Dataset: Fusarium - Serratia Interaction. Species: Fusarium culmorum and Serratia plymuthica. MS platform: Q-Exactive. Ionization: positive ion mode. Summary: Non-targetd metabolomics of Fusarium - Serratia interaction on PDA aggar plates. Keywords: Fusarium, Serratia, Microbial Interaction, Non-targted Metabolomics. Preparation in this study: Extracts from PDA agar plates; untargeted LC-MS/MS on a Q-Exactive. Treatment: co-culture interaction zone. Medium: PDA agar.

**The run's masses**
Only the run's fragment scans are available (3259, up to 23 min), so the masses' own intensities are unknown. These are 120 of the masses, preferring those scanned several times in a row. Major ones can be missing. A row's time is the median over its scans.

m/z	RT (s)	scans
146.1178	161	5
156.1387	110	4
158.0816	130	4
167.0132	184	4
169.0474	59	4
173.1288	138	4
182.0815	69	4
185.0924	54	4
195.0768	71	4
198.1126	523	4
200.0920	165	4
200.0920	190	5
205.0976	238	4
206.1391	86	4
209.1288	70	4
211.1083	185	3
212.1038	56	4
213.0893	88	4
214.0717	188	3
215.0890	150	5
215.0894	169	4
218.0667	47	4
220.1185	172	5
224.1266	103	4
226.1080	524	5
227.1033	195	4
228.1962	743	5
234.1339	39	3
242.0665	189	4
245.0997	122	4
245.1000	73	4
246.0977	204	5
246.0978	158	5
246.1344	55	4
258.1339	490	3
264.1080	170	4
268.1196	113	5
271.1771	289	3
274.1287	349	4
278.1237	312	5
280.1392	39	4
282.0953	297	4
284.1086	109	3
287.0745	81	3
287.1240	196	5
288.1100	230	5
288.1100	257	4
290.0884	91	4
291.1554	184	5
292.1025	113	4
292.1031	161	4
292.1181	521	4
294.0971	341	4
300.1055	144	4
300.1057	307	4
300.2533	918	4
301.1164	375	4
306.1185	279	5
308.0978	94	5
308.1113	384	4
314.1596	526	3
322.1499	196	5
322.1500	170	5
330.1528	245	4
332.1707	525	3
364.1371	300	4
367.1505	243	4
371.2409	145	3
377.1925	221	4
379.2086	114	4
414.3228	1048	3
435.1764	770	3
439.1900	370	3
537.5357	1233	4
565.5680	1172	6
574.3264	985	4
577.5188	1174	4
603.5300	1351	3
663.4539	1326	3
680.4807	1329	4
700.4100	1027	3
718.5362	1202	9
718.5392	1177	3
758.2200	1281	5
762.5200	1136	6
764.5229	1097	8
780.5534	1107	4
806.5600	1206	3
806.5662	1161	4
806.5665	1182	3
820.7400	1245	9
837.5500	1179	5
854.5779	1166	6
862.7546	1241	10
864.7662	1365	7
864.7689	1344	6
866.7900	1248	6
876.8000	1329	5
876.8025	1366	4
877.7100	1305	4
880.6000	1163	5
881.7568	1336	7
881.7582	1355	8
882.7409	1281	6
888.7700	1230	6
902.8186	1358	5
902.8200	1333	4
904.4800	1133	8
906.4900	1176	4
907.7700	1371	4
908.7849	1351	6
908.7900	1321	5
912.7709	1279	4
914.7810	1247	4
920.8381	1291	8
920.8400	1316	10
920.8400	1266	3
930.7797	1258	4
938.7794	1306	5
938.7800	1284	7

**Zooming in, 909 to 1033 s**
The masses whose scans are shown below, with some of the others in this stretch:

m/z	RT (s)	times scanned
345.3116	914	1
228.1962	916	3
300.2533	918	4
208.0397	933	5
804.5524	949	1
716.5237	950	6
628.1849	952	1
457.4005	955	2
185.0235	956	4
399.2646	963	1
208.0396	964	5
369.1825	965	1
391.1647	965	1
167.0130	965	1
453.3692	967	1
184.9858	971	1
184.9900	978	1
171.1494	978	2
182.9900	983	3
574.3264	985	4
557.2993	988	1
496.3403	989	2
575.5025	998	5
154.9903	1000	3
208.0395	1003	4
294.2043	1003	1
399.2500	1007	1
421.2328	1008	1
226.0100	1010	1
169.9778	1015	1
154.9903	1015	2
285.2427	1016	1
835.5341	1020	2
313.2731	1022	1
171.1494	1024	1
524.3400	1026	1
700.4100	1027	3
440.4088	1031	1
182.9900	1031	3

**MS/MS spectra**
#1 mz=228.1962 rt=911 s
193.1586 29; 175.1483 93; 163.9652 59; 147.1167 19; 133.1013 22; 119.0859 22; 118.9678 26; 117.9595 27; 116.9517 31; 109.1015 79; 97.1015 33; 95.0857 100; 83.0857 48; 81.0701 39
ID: Ion formula C13H26NO2+; adduct and structure open. Estimated probability 0.99.

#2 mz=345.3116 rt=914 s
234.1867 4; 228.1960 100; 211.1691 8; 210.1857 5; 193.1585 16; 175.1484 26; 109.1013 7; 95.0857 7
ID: Formula candidates: C19H41N2O3+ 0.50. Top candidate: [M+H]+ of C19H40N2O3. Low-mass fragments fit 109.1013 C8H13+, 95.0857 C7H11+.

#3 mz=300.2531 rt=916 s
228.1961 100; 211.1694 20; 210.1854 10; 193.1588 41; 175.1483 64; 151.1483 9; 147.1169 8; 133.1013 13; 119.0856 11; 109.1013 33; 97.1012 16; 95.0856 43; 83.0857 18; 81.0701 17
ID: Formula candidates: C17H34NO3+ 0.41. Low-mass fragments fit 109.1013 C8H13+, 97.1012 C7H13+, 95.0856 C7H11+, 83.0857 C6H11+, 81.0701 C6H9+.

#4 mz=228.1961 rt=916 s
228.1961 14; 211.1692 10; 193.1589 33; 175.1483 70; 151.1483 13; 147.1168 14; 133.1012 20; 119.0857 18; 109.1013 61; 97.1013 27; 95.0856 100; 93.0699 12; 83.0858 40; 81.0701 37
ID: Ion formula C13H26NO2+; adduct and structure open. Estimated probability 1.00. Likely class: Fatty Acyls.

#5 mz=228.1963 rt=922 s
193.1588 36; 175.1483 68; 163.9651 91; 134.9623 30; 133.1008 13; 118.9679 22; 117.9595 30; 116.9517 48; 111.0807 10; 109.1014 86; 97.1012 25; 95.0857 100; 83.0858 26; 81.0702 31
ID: Ion formula C13H26NO2+; adduct and structure open. Estimated probability 0.99.

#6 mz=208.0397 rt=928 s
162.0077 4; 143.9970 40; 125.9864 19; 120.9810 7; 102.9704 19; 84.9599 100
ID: Reads as calcium adduct ion (CaC7H10N3O2+). Estimated probability 0.80.

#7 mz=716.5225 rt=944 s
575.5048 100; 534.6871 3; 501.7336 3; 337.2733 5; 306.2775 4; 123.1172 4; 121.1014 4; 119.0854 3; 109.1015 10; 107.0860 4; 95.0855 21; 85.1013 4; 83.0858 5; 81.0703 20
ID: phosphatidylethanolamine; PE 34:2; C39H74NO8P; [M+H]+.

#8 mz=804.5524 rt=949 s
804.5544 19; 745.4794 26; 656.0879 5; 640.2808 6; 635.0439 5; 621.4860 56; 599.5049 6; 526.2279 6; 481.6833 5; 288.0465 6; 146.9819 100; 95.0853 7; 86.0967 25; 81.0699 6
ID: A weak lead: PC 36:4, C44H80NO8P, [M+Na]+. Estimated probability 0.57.

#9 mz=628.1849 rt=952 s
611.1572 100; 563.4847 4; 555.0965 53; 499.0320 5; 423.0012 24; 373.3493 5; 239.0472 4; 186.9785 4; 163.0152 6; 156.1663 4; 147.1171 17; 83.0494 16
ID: Formula candidates: C20H39NO19P+ 0.14. Neutral losses: NH3 to 611.1572. Low-mass fragments fit 147.1171 C11H15+.

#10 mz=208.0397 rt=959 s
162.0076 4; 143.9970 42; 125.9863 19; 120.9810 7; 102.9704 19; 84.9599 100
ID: Reads as calcium adduct ion (CaC7H10N3O2+). Estimated probability 0.80.

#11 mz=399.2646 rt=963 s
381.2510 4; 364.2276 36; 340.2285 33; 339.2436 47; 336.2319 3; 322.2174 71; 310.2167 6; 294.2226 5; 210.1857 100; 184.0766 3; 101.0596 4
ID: C24H35N2O3+; most likely C24H34N2O3 as [M+H]+. No structure assigned. Estimated probability 0.84.

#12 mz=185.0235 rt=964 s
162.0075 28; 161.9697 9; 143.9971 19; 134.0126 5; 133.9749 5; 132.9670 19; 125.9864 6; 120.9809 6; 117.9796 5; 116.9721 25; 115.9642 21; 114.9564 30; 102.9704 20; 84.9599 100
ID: Likely inorganic or metal-containing ion. Estimated probability 0.80.

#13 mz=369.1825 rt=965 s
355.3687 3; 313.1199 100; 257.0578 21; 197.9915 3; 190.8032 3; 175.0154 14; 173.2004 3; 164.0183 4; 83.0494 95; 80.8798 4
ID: Tentative composition C21H25N2O4+. Estimated probability 0.73.

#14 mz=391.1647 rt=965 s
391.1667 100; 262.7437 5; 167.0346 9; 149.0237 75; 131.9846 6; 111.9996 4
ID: Tentative composition C23H23N2O4+. A better scan would help confirm this. Estimated probability 0.70.
Possible structures for C23H22N2O4 [M+H]+ (probability): O=C(NCC(c1ccco1)N1CCc2ccccc2C1)c1ccc2c(c1)OCO2 24%; other 76%

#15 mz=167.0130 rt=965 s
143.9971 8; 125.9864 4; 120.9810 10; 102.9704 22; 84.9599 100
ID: Likely inorganic or metal-containing ion. Estimated probability 0.80.

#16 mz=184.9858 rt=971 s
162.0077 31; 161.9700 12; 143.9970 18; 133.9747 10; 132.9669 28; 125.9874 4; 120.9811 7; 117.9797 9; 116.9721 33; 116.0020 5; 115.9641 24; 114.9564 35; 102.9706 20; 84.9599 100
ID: Likely inorganic or metal-containing ion. Estimated probability 0.80.

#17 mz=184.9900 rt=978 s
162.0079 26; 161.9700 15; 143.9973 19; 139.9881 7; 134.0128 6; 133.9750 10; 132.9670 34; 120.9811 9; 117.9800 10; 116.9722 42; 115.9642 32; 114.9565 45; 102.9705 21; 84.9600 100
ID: Likely inorganic or metal-containing ion. Estimated probability 0.80.

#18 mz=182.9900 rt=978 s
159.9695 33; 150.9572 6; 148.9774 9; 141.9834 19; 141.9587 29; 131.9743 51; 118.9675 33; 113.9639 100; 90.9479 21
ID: Likely inorganic or metal-containing ion. Estimated probability 0.80.

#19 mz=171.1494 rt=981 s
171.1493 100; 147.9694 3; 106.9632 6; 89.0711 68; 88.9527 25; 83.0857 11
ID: C9H19N2O+; most likely C9H18N2O as [M+H]+. No structure assigned. Estimated probability 0.80.

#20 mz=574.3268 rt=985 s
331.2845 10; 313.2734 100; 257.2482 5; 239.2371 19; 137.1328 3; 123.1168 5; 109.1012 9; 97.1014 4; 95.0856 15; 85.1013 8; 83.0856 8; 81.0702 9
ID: A weak lead: SQMG 16:0, C25H48O11S, [M+NH4]+. Estimated probability 0.59.

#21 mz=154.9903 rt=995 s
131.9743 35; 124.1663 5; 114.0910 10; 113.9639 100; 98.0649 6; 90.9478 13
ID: Likely inorganic or metal-containing ion. Estimated probability 0.80.

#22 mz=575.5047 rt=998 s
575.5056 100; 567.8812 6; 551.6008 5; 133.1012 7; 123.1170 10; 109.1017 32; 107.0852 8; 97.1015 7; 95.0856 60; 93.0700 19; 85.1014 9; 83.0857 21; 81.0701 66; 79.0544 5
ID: Tentative composition C37H67O4+. The call may need more than this one scan. Estimated probability 0.74.

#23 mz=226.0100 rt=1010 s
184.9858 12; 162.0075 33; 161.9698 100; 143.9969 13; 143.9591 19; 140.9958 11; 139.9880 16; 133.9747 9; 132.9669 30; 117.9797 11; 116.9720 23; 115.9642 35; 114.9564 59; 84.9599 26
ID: Likely inorganic or metal-containing ion. Estimated probability 0.80.

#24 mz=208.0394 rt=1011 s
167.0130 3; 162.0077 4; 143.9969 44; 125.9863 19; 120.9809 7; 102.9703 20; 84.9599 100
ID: Reads as calcium adduct ion (CaC7H10N3O2+). Estimated probability 0.80.

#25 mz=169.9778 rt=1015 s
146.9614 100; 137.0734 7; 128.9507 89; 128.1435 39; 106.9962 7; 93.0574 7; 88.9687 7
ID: Likely inorganic or metal-containing ion. Estimated probability 0.80.

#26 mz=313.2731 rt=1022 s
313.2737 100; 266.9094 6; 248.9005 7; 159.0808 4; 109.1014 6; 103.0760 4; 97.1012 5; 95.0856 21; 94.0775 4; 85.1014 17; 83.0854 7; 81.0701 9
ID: A weak lead: MG 16:0, C19H38O4, [M+H-H2O]+. Estimated probability 0.56.

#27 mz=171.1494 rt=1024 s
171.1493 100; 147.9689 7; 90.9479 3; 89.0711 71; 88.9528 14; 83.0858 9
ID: C9H19N2O+; most likely C9H18N2O as [M+H]+. No structure assigned. Estimated probability 0.80.

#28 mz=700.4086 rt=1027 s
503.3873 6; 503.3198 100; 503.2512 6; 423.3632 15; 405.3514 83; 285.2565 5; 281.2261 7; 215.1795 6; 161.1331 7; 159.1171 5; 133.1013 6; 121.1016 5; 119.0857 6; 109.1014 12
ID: Formula candidates: C39H58NO10+ 0.09. Low-mass fragments fit 161.1331 C12H17+, 159.1171 C12H15+, 133.1013 C10H13+, 119.0857 C9H11+, 109.1014 C8H13+.

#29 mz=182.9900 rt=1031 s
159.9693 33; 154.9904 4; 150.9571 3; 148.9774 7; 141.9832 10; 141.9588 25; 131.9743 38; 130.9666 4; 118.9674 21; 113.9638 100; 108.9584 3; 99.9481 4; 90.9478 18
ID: Likely inorganic or metal-containing ion. Estimated probability 0.80.

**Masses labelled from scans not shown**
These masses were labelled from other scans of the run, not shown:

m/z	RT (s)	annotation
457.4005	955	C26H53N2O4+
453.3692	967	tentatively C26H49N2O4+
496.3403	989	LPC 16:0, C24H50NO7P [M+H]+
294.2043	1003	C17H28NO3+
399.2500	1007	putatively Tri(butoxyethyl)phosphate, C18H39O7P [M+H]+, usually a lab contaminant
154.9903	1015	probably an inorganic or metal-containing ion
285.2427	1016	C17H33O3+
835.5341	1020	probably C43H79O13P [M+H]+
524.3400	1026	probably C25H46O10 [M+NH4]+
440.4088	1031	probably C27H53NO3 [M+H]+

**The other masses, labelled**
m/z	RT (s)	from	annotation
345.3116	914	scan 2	no label
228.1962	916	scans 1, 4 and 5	C13H26NO2+
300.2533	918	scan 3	no label
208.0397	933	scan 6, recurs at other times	probably a calcium adduct ion (perhaps background, or a peak's tail)
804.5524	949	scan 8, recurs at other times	tentatively PC 36:4, C44H80NO8P [M+Na]+ (perhaps background, or a peak's tail)
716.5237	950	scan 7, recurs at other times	PE 34:2, C39H74NO8P [M+H]+ (perhaps background, or a peak's tail)
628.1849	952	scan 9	no label
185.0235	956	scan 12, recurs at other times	probably an inorganic or metal-containing ion (perhaps background, or a peak's tail)
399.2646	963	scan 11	probably C24H34N2O3 [M+H]+
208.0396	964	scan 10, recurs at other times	probably a calcium adduct ion (perhaps background, or a peak's tail)
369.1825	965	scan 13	tentatively C21H25N2O4+
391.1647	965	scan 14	tentatively C23H23N2O4+
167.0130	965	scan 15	probably an inorganic or metal-containing ion
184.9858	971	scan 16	probably an inorganic or metal-containing ion
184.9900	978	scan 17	probably an inorganic or metal-containing ion
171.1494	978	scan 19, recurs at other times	probably C9H18N2O [M+H]+ (perhaps background, or a peak's tail)
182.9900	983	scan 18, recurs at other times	probably an inorganic or metal-containing ion (perhaps background, or a peak's tail)
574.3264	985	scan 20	tentatively SQMG 16:0, C25H48O11S [M+NH4]+
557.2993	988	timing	probably [M+H]+ of the molecule that gives 574.3264 (tentatively SQMG 16:0)
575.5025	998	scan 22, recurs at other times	tentatively C37H67O4+ (perhaps background, or a peak's tail)
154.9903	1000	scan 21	probably an inorganic or metal-containing ion
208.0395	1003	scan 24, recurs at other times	probably a calcium adduct ion (perhaps background, or a peak's tail)
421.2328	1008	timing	probably [M+Na]+ of the molecule that gives 399.2500 (putatively Tri(butoxyethyl)phosphate), usually a lab contaminant
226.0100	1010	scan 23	probably an inorganic or metal-containing ion
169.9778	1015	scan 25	probably an inorganic or metal-containing ion
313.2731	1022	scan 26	tentatively MG 16:0, C19H38O4 [M+H-H2O]+
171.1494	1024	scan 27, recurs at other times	probably C9H18N2O [M+H]+ (perhaps background, or a peak's tail)
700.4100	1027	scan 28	no label
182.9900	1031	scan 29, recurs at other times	probably an inorganic or metal-containing ion (perhaps background, or a peak's tail)

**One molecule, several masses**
- At 985 s, 2 masses probably come from one molecule, tentatively SQMG 16:0 (C25H48O11S): 574.3264 [M+NH4]+ and 557.2993 [M+H]+.
- At 1007 s, 2 masses probably come from one molecule, putatively Tri(butoxyethyl)phosphate (C18H39O7P), usually a lab contaminant: 399.2500 [M+H]+ and 421.2328 [M+Na]+.